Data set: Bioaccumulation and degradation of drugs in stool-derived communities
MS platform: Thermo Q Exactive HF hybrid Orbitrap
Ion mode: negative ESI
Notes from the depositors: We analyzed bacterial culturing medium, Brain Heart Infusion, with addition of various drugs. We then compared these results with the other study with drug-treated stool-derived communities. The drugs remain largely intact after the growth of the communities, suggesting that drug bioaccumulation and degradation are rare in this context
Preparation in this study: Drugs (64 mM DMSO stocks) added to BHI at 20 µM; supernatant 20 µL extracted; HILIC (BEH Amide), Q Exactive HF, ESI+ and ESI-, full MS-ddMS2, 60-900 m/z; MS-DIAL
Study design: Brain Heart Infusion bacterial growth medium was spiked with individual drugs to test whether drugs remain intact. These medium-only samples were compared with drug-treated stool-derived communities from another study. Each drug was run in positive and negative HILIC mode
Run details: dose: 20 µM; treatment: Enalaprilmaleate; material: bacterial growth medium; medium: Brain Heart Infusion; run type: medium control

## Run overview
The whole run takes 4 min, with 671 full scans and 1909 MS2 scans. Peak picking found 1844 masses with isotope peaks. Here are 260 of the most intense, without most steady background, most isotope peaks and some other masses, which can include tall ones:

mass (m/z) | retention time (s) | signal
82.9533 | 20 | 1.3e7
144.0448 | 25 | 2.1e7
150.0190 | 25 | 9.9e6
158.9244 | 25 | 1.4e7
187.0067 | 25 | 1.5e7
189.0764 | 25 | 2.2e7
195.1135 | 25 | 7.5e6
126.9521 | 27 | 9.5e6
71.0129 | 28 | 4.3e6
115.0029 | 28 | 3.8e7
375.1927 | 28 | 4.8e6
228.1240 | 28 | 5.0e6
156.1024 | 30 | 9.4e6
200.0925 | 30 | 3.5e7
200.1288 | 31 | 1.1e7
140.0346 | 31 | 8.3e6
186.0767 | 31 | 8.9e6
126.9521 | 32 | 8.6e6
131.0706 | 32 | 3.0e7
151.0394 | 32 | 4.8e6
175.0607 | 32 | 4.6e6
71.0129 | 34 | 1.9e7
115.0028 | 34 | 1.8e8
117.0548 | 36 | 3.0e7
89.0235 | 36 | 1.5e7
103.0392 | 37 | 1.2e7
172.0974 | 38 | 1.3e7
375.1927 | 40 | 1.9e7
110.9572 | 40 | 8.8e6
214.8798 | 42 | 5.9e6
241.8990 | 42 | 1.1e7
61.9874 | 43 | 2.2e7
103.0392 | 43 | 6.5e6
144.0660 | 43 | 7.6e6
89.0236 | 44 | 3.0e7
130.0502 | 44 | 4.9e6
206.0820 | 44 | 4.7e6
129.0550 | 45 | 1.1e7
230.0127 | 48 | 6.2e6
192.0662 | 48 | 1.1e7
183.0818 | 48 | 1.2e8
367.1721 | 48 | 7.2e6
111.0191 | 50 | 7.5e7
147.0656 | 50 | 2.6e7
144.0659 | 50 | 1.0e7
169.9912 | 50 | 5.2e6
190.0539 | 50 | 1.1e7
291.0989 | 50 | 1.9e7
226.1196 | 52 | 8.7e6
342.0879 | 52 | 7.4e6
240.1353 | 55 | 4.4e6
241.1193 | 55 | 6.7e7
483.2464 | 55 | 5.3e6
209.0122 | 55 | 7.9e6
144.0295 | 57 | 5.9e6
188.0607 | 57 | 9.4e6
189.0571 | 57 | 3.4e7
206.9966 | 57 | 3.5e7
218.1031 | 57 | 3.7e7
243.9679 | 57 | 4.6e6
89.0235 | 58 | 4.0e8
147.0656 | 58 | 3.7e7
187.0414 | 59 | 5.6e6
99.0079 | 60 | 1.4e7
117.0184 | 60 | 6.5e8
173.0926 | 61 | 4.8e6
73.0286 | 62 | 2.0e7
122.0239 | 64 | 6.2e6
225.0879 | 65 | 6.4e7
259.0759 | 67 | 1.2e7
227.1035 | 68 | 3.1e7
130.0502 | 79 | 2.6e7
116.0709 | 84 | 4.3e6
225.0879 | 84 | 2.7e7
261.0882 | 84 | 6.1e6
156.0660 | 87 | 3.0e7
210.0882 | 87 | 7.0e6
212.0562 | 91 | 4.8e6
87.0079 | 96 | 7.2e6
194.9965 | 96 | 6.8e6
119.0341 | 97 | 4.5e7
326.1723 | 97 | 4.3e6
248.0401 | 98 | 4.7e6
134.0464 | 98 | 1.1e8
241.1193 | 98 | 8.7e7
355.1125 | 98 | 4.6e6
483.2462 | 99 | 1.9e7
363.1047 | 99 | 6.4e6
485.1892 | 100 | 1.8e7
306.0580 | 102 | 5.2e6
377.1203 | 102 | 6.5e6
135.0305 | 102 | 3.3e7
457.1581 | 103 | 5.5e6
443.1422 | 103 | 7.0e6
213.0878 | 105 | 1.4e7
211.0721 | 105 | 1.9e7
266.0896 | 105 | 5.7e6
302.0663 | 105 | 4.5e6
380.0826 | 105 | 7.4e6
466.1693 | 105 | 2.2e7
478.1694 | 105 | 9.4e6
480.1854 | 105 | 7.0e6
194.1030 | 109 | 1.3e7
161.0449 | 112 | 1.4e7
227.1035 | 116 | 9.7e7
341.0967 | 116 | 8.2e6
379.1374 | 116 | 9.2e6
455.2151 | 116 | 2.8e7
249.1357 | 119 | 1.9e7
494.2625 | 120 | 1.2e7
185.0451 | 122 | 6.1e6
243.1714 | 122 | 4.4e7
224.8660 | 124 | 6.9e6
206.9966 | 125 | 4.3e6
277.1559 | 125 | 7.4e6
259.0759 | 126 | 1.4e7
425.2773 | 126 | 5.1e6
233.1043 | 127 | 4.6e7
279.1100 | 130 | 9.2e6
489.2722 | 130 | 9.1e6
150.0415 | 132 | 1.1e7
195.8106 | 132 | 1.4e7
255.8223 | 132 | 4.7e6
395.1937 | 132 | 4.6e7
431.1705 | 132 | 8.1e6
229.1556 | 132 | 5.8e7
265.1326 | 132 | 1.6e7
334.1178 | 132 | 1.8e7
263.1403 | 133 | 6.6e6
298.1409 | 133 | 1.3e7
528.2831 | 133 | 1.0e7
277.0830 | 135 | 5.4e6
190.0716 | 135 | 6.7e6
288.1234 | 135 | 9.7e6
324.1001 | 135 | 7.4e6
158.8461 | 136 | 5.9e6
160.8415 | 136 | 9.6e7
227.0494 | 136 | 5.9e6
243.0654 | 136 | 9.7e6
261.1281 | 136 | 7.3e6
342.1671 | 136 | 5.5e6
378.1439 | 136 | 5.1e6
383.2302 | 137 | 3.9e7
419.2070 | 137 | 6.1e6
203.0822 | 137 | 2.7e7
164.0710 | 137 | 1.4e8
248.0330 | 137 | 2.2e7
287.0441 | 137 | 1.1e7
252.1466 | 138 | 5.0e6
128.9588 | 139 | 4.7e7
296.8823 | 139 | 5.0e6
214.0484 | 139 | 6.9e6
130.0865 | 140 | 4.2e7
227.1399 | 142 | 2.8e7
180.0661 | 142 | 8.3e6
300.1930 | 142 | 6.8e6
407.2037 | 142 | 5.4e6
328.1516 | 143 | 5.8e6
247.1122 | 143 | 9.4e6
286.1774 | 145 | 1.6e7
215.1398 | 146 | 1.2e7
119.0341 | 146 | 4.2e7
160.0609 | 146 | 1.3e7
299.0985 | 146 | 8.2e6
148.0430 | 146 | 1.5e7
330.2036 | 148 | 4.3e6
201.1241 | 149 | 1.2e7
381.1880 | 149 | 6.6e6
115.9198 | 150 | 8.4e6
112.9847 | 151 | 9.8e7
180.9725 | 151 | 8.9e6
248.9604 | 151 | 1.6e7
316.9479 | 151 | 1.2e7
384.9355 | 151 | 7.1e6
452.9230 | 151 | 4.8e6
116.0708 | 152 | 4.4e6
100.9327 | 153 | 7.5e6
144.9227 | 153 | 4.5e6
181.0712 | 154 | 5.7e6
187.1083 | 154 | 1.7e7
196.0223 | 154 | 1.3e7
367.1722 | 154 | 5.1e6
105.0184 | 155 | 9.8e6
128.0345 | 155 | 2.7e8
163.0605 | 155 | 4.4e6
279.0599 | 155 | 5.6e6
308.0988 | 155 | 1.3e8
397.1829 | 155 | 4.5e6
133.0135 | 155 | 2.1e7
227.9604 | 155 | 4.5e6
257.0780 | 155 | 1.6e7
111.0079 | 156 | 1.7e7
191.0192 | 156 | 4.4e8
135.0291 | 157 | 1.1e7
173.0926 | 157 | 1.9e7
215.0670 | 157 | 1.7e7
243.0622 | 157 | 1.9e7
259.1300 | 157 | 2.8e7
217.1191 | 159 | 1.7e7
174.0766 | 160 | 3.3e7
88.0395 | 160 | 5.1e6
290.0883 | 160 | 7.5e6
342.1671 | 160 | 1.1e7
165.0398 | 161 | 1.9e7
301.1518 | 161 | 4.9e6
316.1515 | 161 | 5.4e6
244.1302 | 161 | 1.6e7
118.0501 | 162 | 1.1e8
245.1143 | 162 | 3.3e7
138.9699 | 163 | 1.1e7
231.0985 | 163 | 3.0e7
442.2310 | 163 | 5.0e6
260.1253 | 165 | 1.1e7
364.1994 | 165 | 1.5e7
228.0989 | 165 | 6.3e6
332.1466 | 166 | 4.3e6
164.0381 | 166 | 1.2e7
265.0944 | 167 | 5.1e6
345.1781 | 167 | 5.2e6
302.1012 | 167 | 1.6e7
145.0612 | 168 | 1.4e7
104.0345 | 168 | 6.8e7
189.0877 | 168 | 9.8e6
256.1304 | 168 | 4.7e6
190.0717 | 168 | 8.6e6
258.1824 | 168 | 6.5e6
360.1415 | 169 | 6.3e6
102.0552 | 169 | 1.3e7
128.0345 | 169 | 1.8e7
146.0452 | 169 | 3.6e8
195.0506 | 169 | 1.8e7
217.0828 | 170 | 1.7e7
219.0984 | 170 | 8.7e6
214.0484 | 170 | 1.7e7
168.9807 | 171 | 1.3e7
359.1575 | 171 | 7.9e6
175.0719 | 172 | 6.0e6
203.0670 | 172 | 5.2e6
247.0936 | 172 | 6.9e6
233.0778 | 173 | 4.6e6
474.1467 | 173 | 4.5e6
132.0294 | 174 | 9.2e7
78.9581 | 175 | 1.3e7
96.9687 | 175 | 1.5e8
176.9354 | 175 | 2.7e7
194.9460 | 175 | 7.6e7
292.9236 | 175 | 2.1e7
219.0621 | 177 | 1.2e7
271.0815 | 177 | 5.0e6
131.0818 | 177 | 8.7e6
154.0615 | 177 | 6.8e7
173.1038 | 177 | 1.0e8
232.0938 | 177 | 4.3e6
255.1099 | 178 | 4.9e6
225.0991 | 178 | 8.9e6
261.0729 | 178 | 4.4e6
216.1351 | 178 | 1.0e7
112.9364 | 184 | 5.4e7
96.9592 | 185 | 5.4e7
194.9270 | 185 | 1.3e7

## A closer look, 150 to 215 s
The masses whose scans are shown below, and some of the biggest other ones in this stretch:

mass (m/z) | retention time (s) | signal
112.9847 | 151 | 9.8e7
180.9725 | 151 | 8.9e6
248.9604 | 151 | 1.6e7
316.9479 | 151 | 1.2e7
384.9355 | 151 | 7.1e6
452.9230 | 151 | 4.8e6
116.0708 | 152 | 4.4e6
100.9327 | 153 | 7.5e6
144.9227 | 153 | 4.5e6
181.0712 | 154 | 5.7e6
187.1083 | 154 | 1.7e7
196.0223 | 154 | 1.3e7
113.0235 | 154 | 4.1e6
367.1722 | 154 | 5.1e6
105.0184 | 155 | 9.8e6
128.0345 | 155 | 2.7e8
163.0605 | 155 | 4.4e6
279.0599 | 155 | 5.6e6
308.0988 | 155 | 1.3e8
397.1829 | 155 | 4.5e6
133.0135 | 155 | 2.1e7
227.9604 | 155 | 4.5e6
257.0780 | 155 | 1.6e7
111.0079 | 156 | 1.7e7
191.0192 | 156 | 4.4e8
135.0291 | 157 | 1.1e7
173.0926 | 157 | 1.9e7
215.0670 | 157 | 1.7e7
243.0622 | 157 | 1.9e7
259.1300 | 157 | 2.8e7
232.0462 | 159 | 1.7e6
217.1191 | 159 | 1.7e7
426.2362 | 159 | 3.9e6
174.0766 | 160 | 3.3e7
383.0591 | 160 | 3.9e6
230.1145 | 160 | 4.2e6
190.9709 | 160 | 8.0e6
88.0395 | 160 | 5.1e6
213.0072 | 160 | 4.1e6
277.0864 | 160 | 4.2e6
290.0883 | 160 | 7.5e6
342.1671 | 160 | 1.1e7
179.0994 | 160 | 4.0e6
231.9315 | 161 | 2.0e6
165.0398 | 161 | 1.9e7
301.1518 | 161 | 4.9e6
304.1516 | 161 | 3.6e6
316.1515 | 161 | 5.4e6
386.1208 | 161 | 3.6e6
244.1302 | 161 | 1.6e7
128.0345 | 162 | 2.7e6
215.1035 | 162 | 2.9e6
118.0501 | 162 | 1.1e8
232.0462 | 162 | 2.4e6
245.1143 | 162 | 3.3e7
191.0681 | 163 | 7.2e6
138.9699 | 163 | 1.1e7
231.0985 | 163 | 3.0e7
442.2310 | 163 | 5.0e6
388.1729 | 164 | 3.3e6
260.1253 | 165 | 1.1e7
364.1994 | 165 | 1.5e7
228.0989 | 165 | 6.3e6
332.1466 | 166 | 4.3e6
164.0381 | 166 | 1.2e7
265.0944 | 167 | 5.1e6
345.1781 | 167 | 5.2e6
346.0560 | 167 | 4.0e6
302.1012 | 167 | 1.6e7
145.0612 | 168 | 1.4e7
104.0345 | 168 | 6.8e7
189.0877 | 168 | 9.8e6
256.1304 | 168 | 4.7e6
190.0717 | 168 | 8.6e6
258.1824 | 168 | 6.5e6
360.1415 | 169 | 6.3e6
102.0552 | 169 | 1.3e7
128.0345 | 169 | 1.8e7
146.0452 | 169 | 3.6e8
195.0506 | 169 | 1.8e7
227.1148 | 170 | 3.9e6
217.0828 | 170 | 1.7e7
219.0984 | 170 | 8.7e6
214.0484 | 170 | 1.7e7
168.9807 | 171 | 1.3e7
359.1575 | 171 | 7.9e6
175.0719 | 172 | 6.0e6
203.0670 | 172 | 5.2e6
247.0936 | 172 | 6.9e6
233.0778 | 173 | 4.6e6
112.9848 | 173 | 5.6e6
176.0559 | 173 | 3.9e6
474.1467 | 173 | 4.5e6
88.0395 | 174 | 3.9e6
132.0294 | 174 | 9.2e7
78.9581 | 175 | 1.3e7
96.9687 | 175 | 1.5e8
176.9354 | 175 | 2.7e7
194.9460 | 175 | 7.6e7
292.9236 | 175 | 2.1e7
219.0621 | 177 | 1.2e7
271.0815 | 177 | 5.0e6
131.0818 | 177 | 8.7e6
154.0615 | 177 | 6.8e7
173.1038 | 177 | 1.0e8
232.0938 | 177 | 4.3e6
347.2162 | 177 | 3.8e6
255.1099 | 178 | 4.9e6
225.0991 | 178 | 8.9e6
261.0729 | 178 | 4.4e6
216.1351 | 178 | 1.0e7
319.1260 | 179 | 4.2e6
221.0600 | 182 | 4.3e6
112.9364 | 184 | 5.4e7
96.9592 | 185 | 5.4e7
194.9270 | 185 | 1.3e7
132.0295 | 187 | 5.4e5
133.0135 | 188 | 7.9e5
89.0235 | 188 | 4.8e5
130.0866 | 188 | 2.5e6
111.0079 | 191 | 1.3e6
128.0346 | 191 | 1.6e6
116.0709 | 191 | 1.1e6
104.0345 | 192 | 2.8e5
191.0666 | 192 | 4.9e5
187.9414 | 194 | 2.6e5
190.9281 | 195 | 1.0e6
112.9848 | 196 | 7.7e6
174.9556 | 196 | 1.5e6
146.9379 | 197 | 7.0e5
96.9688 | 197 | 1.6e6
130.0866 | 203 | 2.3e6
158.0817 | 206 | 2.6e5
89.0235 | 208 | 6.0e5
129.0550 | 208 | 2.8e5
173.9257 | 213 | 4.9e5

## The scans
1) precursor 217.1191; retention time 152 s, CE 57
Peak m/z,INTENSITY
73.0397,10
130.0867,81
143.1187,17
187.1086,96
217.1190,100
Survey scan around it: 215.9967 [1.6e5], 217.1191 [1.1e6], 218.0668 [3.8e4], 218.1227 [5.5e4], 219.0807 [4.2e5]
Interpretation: Likely Serylleucine, CC(C)CC(NC(=O)C(N)CO)C(=O)O or a close isomer (C9H18N2O4, [M-H]-). Class: Carboxylic acids and derivatives.
Peak assignments:
  73.0397 = C2H5N2O-
  130.0867 = C6H12NO2- loss of C3H5NO2
  143.1187 = C7H15N2O- loss of C2H2O3
  187.1086 = C8H15N2O3- loss of CH2O
  217.1190 = C9H17N2O4- (precursor)
Chance of each structure for C9H18N2O4 [M-H]-:
  Serylleucine, CC(C)CC(NC(=O)C(N)CO)C(=O)O 39%
  Ser-Ile, CCC(C)C(NC(=O)C(N)CO)C(=O)O 12%
  something else 49%

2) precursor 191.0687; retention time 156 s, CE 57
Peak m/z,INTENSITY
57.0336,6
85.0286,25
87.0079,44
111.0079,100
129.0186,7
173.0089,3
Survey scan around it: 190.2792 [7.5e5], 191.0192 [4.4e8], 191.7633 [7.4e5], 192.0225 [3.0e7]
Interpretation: Best ion formula, uncertain: C6H11N2O5-. The spectrum may be mixed.
Peak assignments:
  57.0336 = C3H5O-
  85.0286 = C4H5O2-
  87.0079 = C3H3O3-
  111.0079 = C5H3O3-
  129.0186 = C5H5O4- loss of CH6N2O

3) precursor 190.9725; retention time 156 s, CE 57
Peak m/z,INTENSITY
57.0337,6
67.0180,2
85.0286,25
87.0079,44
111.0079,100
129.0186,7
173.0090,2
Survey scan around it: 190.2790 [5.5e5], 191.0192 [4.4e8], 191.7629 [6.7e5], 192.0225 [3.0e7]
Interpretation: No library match. No confident formula. The spectrum may be mixed.

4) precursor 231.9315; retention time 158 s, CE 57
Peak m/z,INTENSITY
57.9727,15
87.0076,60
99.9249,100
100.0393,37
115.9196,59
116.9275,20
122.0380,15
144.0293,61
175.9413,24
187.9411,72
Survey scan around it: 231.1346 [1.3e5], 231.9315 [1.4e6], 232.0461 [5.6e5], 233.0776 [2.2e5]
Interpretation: Likely inorganic or metal-containing ion. A better scan would help confirm this.

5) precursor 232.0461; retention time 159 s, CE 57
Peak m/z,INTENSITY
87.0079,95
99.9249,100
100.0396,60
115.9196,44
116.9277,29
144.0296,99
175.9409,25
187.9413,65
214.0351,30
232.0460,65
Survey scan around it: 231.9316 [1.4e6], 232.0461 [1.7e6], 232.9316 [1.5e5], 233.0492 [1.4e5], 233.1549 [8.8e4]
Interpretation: Ion C8H10NO7-, likely [M-H]- of C8H11NO7; structure open.
Peak assignments:
  87.0079 = C3H3O3-
  100.0396 = C4H6NO2-
  144.0296 = C5H6NO4- loss of C3H4O3
  214.0351 = C8H8NO6- loss of H2O
  232.0460 = C8H10NO7- (precursor)

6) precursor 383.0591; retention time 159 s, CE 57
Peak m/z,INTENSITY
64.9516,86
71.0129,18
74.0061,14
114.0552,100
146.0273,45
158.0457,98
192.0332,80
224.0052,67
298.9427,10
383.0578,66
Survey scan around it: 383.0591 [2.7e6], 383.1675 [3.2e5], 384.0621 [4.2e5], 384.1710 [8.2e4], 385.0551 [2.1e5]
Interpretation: Best ion formula, uncertain: C12H19N2O8S2-. Class: Carboxylic acids and derivatives.
Peak assignments:
  64.9516 = HS2-
  71.0129 = C3H3O2-
  74.0061 = C2H4NS-
  114.0552 = C5H8NO2-
  146.0273 = C5H8NO2S-
  158.0457 = C6H8NO4-
  192.0332 = C6H10NO4S-
  224.0052 = C6H10NO4S2-
  383.0578 = C12H19N2O8S2- (precursor)

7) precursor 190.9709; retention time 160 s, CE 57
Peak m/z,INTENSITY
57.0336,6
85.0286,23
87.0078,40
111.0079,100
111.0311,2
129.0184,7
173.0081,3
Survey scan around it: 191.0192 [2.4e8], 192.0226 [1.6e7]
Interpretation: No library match. No confident formula. The spectrum may be mixed.

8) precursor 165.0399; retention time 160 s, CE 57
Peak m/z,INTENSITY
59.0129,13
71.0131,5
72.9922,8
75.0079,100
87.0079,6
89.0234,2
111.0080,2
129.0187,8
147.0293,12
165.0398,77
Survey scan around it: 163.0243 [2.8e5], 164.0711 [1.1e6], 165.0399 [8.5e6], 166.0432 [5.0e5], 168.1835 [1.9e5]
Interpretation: Likely Xylonic acid, O=C(O)C(O)C(O)C(O)CO (C5H10O6, [M-H]-). Class: Organooxygen compounds.
Peak assignments:
  59.0129 = C2H3O2- acetate or sugar cross-ring ion
  71.0131 = C3H3O2- loss of C2H6O4
  72.9922 = C2HO3- loss of C3H8O3
  75.0079 = C2H3O3- loss of C3H6O3
  87.0079 = C3H3O3- loss of C2H6O3
  129.0187 = C5H5O4- loss of 2 H2O
  147.0293 = C5H7O5- loss of H2O
  165.0398 = C5H9O6- (precursor)
Chance of each structure for C5H10O6 [M-H]-:
  Xylonic acid, O=C(O)C(O)C(O)C(O)CO 78%
  something else 22%

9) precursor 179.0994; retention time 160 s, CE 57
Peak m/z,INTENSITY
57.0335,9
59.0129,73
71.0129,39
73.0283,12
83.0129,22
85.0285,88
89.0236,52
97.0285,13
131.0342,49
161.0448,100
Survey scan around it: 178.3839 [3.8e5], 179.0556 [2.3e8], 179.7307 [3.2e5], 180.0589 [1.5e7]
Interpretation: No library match. No confident formula. The spectrum may be mixed.

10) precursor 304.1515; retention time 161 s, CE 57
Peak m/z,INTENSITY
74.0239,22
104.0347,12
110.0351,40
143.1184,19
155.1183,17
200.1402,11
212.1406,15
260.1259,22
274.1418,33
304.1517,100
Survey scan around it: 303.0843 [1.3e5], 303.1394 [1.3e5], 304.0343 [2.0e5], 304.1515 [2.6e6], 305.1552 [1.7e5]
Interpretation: Best ion formula, uncertain: C12H22N3O6-.
Peak assignments:
  74.0239 = C2H4NO2-
  104.0347 = C3H6NO3-
  110.0351 = C4H4N3O-
  143.1184 = C7H15N2O-
  155.1183 = C8H15N2O-
  212.1406 = C10H18N3O2- loss of C2H4O4
  304.1517 = C12H22N3O6- (precursor)

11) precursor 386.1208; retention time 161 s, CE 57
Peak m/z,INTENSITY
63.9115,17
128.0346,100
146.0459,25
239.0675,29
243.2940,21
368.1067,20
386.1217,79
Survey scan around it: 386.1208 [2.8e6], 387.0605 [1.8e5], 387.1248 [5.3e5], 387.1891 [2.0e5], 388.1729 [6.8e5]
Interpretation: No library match. Tentative formulas, best first: C13H25NO10P-, score 0.42. Mass differences fit H2O to 368.1067.

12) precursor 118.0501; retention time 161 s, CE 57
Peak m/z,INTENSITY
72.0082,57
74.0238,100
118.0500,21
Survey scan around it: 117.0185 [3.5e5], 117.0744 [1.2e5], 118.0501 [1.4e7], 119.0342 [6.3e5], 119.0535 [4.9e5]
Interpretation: Ion C4H8NO3-, likely [M-H]- of C4H9NO3; structure open.
Peak assignments:
  72.0082 = C2H2NO2- loss of C2H6O
  74.0238 = C2H4NO2- loss of C2H4O
  118.0500 = C4H8NO3- (precursor)

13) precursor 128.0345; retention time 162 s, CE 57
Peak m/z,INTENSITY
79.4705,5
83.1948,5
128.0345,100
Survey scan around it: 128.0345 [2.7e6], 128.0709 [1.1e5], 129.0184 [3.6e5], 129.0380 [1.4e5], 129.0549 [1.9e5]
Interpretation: Composition C5H6NO3-; not identified further. A better scan would help confirm this.

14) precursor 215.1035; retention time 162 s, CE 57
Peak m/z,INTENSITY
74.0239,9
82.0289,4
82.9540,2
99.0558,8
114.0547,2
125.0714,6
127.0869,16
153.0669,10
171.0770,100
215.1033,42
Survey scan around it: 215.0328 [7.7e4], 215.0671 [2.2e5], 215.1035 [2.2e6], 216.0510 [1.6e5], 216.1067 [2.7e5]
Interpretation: Likely prolylthreonine, CC(O)C(NC(=O)C1CCCN1)C(=O)O or a close isomer (C9H16N2O4, [M-H]-). Class: Carboxylic acids and derivatives.
Peak assignments:
  74.0239 = C2H4NO2-
  99.0558 = C4H7N2O-
  125.0714 = C6H9N2O- loss of C3H6O3
  127.0869 = C6H11N2O- loss of C3H4O3
  153.0669 = C7H9N2O2- loss of C2H6O2
  171.0770 = C7H11N2O3- loss of C2H4O
  215.1033 = C9H15N2O4- (precursor)

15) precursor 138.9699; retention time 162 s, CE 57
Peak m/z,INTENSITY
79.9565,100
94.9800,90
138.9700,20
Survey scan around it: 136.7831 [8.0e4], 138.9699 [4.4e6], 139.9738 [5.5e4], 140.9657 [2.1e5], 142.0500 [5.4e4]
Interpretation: Likely Sulfoacetic acid, O=C(O)CS(=O)(=O)O (C2H4O5S, [M-H]-). Class: Organic sulfonic acids and derivatives.
Peak assignments:
  94.9800 = CH3O3S- loss of CO2
  138.9700 = C2H3O5S- (precursor)
Chance of each structure for C2H4O5S [M-H]-:
  Sulfoacetic acid, O=C(O)CS(=O)(=O)O 80%
  something else 20%

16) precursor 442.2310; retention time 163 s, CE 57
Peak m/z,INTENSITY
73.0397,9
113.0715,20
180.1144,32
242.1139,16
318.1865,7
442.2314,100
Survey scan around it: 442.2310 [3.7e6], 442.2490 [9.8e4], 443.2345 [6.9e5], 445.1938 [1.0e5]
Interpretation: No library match. No confident formula.

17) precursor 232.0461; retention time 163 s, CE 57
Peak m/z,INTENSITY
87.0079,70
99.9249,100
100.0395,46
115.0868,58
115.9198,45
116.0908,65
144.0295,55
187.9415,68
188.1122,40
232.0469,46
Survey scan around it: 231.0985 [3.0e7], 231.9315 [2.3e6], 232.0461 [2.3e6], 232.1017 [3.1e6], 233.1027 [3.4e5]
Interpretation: Composition C8H10NO7-; not identified further. Much of the strong signal is not assigned to this ion. The spectrum may be mixed.

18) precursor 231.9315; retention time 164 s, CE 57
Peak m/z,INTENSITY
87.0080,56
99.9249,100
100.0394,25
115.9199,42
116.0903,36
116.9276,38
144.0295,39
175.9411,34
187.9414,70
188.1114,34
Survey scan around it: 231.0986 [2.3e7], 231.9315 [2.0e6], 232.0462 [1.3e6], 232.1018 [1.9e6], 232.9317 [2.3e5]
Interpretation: Likely inorganic or metal-containing ion. A better scan would help confirm this. The spectrum may be mixed.

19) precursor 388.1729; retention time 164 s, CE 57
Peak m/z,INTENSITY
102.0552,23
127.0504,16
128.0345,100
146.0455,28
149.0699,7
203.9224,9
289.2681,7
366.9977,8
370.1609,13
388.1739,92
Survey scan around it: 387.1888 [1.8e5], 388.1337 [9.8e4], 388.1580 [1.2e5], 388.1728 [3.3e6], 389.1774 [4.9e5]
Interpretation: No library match. Tentative formulas, best first: C16H26N3O8-, score 0.62. Under C16H26N3O8-: fragments: 370.1609 C16H24N3O7-, 149.0699 C8H9N2O-, 146.0455 C5H8NO4-, 128.0345 C5H6NO3-, 127.0504 C5H7N2O2-, 102.0552 C4H8NO2-. Mass differences fit H2O to 370.1609.

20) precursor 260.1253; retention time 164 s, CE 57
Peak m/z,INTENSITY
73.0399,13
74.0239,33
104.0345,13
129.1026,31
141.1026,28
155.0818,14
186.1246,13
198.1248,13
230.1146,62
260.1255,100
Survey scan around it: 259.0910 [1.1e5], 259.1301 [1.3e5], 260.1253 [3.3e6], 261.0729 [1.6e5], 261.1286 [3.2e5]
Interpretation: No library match. Tentative formulas, best first: C10H18N3O5-, score 0.77. The first would be C10H19N3O5 as [M-H]-. Under C10H18N3O5-: peaks explained: 230.1146 C9H16N3O4-, 198.1248 C9H16N3O2-, 186.1246 C8H16N3O2-, 155.0818 C7H11N2O2-, 141.1026 C7H13N2O-, 129.1026 C6H13N2O-, 104.0345 C3H6NO3-, 74.0239 C2H4NO2-, 73.0399 C2H5N2O-. Mass differences fit CH2O to 230.1146, C2H2O3 to 186.1246.

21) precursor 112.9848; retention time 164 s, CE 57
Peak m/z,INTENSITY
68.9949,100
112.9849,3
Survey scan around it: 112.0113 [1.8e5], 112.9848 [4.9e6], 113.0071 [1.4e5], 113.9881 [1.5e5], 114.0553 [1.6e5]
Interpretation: Likely Trifluoroacetic acid, O=C(O)C(F)(F)F (C2HF3O2, [M-H]-). Class: Carboxylic acids and derivatives. A better scan would help confirm this.
Peak assignments:
  68.9949 = CF3- loss of CO2
  112.9849 = C2F3O2- (precursor)
Chance of each structure for C2HF3O2 [M-H]-:
  Trifluoroacetic acid, O=C(O)C(F)(F)F 78%
  something else 22%

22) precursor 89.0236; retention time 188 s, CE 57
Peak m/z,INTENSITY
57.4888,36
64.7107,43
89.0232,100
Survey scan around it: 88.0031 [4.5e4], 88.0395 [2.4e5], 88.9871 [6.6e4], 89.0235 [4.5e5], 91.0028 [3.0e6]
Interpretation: Best ion formula, uncertain: C3H5O3-. May be an in-source fragment.

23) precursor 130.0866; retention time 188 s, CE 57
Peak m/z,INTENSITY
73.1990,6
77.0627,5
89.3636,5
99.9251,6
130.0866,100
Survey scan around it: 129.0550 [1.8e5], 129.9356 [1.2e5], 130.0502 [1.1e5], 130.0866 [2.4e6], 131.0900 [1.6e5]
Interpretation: Best ion formula, uncertain: C6H12NO2-. A better scan would help confirm this.

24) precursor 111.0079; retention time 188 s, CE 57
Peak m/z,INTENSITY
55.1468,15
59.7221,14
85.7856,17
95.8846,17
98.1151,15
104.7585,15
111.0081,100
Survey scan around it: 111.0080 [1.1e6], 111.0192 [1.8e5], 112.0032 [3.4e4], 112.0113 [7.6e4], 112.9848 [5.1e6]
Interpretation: Composition C5H3O3-; not identified further. A better scan would help confirm this.

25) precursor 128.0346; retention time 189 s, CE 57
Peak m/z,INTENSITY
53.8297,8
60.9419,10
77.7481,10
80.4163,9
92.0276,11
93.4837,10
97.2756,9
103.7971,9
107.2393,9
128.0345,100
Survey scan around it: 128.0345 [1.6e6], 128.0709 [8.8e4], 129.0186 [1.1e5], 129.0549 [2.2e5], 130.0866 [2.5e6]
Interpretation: Best ion formula, uncertain: C5H6NO3-. A better scan would help confirm this.

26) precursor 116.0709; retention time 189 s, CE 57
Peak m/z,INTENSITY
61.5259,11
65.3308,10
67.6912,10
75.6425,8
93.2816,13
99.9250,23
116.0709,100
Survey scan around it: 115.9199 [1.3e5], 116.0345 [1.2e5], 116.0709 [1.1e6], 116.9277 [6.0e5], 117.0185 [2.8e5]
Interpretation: Composition C5H10NO2-; not identified further. A better scan would help confirm this.

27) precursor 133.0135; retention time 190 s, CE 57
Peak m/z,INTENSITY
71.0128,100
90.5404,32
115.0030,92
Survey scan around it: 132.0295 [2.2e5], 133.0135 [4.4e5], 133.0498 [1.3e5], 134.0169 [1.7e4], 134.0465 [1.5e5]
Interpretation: Composition C4H5O5-; not identified further.
Peak assignments:
  71.0128 = C3H3O2- loss of CH2O3
  115.0030 = C4H3O4- loss of H2O

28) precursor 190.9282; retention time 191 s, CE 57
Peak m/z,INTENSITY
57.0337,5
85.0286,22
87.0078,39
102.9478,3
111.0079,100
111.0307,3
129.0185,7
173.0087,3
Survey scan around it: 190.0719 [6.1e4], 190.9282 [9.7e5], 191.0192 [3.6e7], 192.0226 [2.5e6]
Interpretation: Likely inorganic or metal-containing ion. A better scan would help confirm this. The spectrum may be mixed.

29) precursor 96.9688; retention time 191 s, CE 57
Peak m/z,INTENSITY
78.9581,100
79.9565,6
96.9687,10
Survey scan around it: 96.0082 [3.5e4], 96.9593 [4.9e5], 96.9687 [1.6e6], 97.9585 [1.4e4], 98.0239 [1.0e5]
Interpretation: Best ion formula, uncertain: CH2ClO3-. A better scan would help confirm this.
Peak assignments:
  78.9581 = CClO2- loss of H2O
  96.9687 = CH2ClO3- (precursor)

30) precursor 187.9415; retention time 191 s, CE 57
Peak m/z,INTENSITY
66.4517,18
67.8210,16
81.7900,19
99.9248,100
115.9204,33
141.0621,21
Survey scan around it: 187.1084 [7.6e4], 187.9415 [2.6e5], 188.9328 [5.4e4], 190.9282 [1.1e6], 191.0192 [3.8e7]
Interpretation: Likely inorganic or metal-containing ion. A better scan would help confirm this.

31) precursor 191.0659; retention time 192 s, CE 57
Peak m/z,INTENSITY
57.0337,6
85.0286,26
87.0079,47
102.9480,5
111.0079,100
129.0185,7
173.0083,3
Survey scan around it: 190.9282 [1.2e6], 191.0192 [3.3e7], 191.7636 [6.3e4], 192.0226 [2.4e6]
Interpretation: Best ion formula, uncertain: C6H11N2O5-. The spectrum may be mixed.
Peak assignments:
  57.0337 = C3H5O-
  85.0286 = C4H5O2-
  87.0079 = C3H3O3-
  111.0079 = C5H3O3-
  129.0185 = C5H5O4- loss of CH6N2O

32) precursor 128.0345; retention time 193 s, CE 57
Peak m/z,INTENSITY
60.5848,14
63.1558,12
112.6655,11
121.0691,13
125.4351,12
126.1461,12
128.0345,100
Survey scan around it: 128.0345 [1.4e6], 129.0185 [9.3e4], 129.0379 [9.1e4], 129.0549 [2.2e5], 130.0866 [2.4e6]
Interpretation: Composition C5H6NO3-; not identified further. A better scan would help confirm this.

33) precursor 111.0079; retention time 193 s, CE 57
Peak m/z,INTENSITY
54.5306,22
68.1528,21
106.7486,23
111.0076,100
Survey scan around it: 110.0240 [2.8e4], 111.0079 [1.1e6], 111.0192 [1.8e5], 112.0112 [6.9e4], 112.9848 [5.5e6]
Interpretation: Composition C5H3O3-; not identified further. A better scan would help confirm this.

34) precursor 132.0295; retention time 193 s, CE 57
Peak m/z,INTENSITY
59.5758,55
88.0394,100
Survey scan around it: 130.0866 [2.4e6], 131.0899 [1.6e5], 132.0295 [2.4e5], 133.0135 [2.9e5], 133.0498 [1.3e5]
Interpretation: Tentatively Aspartic acid, NC(CC(=O)O)C(=O)O (C4H7NO4, [M-H]-). Class: Carboxylic acids and derivatives. A better scan would help confirm this.
Peak assignments:
  88.0394 = C3H6NO2- loss of CO2
Chance of each structure for C4H7NO4 [M-H]-:
  Aspartic acid, NC(CC(=O)O)C(=O)O 56%
  3-amino-3-hydroxy-4-oxobutanoic acid, NC(O)(C=O)CC(=O)O 3%
  something else 41%

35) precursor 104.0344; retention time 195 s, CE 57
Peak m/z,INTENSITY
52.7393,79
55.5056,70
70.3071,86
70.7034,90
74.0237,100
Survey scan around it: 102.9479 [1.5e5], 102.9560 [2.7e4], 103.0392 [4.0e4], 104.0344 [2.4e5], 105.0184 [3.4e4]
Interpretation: Composition C3H6NO3-; not identified further. A better scan would help confirm this. Much of the strong signal is not assigned to this ion.

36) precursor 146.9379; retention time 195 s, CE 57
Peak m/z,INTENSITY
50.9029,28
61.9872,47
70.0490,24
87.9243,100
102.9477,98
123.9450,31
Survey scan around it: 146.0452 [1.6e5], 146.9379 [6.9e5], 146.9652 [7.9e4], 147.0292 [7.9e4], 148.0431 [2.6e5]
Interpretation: Likely inorganic or metal-containing ion.

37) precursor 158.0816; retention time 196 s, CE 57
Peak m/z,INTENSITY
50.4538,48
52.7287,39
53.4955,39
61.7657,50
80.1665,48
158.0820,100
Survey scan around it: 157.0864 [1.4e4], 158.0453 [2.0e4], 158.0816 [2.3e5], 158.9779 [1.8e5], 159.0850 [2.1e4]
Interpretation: Best ion formula, uncertain: C7H12NO3-. A better scan would help confirm this. Much of the strong signal is not assigned to this ion.

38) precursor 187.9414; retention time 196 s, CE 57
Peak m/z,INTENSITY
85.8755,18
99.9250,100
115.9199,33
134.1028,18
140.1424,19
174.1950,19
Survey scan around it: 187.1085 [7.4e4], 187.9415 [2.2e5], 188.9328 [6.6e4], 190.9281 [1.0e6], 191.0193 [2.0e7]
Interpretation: Likely inorganic or metal-containing ion.

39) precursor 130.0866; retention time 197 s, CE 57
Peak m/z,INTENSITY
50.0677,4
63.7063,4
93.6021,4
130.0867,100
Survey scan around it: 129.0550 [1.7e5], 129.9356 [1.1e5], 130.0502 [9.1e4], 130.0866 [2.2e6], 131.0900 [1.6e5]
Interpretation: Best ion formula, uncertain: C6H12NO2-. A better scan would help confirm this.

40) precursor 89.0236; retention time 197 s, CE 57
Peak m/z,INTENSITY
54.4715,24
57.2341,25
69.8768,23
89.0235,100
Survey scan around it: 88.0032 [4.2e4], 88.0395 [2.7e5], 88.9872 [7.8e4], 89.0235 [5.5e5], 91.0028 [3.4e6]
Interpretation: Best ion formula, uncertain: C3H5O3-. May be an in-source fragment.

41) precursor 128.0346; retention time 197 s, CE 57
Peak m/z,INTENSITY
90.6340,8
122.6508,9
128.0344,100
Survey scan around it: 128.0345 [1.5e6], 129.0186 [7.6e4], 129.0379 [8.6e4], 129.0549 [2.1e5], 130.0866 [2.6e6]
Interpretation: Composition C5H6NO3-; not identified further. A better scan would help confirm this.

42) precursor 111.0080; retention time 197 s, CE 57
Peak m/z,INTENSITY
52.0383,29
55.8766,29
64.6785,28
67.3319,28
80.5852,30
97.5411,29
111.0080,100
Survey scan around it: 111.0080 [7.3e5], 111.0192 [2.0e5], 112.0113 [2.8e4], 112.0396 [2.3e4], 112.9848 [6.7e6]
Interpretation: Composition C5H3O3-; not identified further. A better scan would help confirm this. Much of the strong signal is not assigned to this ion.

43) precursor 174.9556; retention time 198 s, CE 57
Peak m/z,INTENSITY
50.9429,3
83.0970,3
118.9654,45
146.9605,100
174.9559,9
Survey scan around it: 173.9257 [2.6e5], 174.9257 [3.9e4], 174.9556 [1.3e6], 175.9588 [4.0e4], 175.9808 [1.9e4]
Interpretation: Likely inorganic or metal-containing ion. A better scan would help confirm this.

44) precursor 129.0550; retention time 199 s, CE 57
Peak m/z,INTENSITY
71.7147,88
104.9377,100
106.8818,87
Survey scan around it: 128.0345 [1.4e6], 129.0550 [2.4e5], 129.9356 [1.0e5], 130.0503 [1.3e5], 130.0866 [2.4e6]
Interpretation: Best ion formula, uncertain: C6H9O3-. A better scan would help confirm this. Much of the strong signal is not assigned to this ion. The spectrum may be mixed.

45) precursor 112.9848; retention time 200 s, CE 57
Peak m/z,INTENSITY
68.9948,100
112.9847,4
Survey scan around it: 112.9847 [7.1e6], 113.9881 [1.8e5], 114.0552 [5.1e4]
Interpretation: Likely Trifluoroacetic acid, O=C(O)C(F)(F)F (C2HF3O2, [M-H]-). Class: Carboxylic acids and derivatives. A better scan would help confirm this.
Peak assignments:
  68.9948 = CF3- loss of CO2
  112.9847 = C2F3O2- (precursor)
Chance of each structure for C2HF3O2 [M-H]-:
  Trifluoroacetic acid, O=C(O)C(F)(F)F 77%
  something else 23%

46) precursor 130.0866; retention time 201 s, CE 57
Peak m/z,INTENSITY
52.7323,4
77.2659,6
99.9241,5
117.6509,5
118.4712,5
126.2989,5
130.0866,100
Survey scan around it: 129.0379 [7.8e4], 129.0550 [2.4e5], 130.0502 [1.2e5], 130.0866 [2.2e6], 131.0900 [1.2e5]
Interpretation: Best ion formula, uncertain: C6H12NO2-. A better scan would help confirm this.

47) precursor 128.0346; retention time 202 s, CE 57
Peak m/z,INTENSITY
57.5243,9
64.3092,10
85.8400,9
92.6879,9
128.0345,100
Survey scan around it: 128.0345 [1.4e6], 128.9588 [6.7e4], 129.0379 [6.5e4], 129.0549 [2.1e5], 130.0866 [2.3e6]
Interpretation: Composition C5H6NO3-; not identified further. A better scan would help confirm this.

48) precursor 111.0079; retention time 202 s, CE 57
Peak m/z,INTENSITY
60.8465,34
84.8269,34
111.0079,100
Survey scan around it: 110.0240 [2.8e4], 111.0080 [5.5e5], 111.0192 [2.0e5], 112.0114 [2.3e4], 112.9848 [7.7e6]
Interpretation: Composition C5H3O3-; not identified further. A better scan would help confirm this.

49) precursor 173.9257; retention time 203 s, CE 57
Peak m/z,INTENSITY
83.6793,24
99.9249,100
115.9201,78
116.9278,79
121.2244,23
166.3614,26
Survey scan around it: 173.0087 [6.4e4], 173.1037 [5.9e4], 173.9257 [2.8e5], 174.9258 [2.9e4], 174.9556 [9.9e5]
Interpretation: Likely metal adduct ion.

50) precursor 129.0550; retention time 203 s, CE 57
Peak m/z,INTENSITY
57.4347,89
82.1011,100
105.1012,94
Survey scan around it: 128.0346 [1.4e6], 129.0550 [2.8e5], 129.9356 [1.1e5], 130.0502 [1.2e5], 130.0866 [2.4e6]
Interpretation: Best ion formula, uncertain: C6H9O3-. A better scan would help confirm this. Much of the strong signal is not assigned to this ion.

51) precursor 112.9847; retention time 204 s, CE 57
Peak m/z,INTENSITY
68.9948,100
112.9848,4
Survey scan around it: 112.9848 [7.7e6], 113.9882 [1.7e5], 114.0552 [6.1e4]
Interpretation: Likely Trifluoroacetic acid, O=C(O)C(F)(F)F (C2HF3O2, [M-H]-). Class: Carboxylic acids and derivatives. A better scan would help confirm this.
Peak assignments:
  68.9948 = CF3- loss of CO2
  112.9848 = C2F3O2- (precursor)
Chance of each structure for C2HF3O2 [M-H]-:
  Trifluoroacetic acid, O=C(O)C(F)(F)F 77%
  something else 23%

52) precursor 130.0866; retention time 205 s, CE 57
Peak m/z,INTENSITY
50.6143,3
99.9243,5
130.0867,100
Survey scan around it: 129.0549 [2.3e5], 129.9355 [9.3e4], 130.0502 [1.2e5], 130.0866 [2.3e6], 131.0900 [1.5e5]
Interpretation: Best ion formula, uncertain: C6H12NO2-. A better scan would help confirm this.

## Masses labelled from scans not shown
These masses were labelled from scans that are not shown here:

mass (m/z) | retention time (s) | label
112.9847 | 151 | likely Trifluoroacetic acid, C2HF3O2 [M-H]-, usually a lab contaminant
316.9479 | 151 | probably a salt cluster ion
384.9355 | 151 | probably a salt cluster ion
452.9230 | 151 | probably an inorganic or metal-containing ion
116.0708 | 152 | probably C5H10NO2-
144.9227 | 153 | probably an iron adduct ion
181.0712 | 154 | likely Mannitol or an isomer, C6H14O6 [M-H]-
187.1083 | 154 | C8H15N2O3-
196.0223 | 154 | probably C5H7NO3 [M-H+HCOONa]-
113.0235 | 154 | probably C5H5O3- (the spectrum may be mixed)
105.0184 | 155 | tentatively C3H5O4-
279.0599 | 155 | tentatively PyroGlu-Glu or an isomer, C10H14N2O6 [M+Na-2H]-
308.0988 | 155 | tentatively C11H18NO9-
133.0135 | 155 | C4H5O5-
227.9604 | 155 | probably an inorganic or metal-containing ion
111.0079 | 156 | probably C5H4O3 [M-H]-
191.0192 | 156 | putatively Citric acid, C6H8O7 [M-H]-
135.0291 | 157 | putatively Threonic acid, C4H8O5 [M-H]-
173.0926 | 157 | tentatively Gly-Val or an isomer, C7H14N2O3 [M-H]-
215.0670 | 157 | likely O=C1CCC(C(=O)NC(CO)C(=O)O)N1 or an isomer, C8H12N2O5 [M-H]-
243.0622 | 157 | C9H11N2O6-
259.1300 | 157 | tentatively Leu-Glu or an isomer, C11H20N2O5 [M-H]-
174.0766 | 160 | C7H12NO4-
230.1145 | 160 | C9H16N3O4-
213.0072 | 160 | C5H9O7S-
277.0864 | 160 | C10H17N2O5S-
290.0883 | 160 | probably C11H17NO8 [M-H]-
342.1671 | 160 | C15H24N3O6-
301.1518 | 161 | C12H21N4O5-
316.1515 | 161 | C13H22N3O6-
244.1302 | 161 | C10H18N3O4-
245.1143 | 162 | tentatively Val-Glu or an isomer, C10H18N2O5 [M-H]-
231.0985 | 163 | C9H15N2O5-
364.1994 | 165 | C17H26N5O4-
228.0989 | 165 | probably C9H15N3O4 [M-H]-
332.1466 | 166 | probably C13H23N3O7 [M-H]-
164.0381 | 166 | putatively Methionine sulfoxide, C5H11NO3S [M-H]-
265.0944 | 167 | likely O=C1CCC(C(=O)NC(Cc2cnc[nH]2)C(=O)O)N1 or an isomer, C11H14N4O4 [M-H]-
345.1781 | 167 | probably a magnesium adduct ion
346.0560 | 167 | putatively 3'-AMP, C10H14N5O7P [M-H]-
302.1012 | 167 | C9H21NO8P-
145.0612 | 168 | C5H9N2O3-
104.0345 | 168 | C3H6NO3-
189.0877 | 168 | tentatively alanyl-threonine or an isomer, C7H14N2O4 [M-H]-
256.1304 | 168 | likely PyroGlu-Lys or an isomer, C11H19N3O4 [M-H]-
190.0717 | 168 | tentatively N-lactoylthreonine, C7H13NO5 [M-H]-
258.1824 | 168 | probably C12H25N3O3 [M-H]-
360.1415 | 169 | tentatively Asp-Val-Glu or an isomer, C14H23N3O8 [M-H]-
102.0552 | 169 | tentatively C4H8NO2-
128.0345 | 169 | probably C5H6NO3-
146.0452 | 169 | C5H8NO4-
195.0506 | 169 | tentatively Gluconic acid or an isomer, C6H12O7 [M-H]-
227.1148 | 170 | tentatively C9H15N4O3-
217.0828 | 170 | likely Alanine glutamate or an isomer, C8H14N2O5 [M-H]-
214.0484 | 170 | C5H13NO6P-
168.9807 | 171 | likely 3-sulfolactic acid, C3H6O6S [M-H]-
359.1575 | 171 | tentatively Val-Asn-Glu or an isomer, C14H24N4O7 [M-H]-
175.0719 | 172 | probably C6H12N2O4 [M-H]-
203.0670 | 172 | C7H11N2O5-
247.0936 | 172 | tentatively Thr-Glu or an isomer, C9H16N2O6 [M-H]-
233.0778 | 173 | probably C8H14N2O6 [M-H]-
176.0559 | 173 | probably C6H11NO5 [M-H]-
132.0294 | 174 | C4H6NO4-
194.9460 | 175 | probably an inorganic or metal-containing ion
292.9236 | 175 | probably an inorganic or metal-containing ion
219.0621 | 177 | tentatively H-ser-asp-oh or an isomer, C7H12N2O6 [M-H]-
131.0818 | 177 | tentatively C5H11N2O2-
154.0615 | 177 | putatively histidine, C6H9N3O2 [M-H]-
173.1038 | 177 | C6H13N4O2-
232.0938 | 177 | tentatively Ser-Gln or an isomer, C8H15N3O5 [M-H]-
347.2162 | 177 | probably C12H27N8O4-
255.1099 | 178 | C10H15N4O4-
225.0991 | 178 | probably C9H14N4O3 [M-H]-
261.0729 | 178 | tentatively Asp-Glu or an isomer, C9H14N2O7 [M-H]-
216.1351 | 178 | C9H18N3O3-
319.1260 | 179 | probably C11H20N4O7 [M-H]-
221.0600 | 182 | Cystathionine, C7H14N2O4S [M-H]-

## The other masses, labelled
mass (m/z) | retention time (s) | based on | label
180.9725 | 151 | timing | probably [M-H+HCOONa]- of the molecule that gives 112.9847 (likely Trifluoroacetic acid), usually a lab contaminant
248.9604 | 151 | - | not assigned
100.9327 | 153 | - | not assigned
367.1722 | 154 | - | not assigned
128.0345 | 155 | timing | probably [M-H]- of the molecule that gives 196.0223 (C5H7NO3)
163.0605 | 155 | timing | probably [M-H-H2O]- of the molecule that gives 181.0712 (likely Mannitol or an isomer)
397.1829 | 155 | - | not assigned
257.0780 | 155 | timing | probably [M-H]- of the molecule that gives 279.0599 (tentatively PyroGlu-Glu or an isomer)
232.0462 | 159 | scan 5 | probably C8H11NO7 [M-H]-
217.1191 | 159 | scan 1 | likely Serylleucine or an isomer, C9H18N2O4 [M-H]-
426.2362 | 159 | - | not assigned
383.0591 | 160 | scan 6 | tentatively C12H19N2O8S2-
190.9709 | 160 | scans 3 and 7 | not assigned
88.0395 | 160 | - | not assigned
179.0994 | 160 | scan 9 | not assigned
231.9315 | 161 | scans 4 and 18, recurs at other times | probably an inorganic or metal-containing ion (perhaps background, or a peak's tail)
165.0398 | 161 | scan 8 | likely Xylonic acid, C5H10O6 [M-H]-
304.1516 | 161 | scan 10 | tentatively C12H22N3O6-
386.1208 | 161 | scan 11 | not assigned
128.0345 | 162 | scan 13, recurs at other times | probably C5H6NO3- (perhaps background, or a peak's tail)
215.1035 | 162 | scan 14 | likely prolylthreonine or an isomer, C9H16N2O4 [M-H]-
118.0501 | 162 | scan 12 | probably C4H9NO3 [M-H]-
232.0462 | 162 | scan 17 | probably C8H10NO7- (the spectrum may be mixed)
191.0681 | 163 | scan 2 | tentatively C6H11N2O5- (the spectrum may be mixed)
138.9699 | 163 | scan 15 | likely Sulfoacetic acid, C2H4O5S [M-H]-
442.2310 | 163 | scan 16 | not assigned
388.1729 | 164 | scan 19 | not assigned
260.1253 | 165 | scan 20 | not assigned
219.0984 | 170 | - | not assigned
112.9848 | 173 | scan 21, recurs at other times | likely Trifluoroacetic acid, C2HF3O2 [M-H]-, usually a lab contaminant (perhaps background, or a peak's tail)
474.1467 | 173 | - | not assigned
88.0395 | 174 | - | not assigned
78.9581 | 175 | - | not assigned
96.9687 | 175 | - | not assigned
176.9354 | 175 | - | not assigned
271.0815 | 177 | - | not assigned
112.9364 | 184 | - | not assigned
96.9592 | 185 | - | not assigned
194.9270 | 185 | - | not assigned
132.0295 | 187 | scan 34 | tentatively Aspartic acid, C4H7NO4 [M-H]-
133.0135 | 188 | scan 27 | C4H5O5-
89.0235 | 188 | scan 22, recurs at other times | tentatively C3H5O3- (perhaps background, or a peak's tail)
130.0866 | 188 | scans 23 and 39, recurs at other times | tentatively C6H12NO2- (perhaps background, or a peak's tail)
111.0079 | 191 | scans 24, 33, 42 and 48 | probably C5H3O3-
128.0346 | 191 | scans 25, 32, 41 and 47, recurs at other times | tentatively C5H6NO3- (perhaps background, or a peak's tail)
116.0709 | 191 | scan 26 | probably C5H10NO2-
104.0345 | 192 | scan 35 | probably C3H6NO3- (the spectrum may be mixed)
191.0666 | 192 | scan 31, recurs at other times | tentatively C6H11N2O5- (the spectrum may be mixed) (perhaps background, or a peak's tail)
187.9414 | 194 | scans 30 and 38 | probably an inorganic or metal-containing ion
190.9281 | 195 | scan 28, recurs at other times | probably an inorganic or metal-containing ion (perhaps background, or a peak's tail)
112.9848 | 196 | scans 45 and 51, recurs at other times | likely Trifluoroacetic acid, C2HF3O2 [M-H]-, usually a lab contaminant (perhaps background, or a peak's tail)
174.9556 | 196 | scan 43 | probably an inorganic or metal-containing ion
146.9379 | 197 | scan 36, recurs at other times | probably an inorganic or metal-containing ion (perhaps background, or a peak's tail)
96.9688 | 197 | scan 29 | tentatively CH2ClO3-
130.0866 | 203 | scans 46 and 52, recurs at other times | tentatively C6H12NO2- (perhaps background, or a peak's tail)
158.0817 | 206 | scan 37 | tentatively C7H12NO3- (the spectrum may be mixed)
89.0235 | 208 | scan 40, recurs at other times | tentatively C3H5O3- (perhaps background, or a peak's tail)
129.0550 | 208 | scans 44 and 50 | tentatively C6H9O3- (the spectrum may be mixed)
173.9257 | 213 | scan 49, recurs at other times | probably a metal adduct ion (perhaps background, or a peak's tail)

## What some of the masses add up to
- At 151 s, 2 masses probably come from one molecule, likely Trifluoroacetic acid (C2HF3O2), usually a lab contaminant: 112.9847 [M-H]- and 180.9725 [M-H+HCOONa]-.
- At 154 s, 2 masses probably come from one molecule, likely Mannitol or an isomer (C6H14O6): 181.0712 [M-H]- and 163.0605 [M-H-H2O]-.
- At 154 s, 2 masses probably come from one molecule, C5H7NO3: 196.0223 [M-H+HCOONa]- and 128.0345 [M-H]-.
- At 155 s, 2 masses probably come from one molecule, tentatively PyroGlu-Glu or an isomer (C10H14N2O6): 279.0599 [M+Na-2H]- and 257.0780 [M-H]-.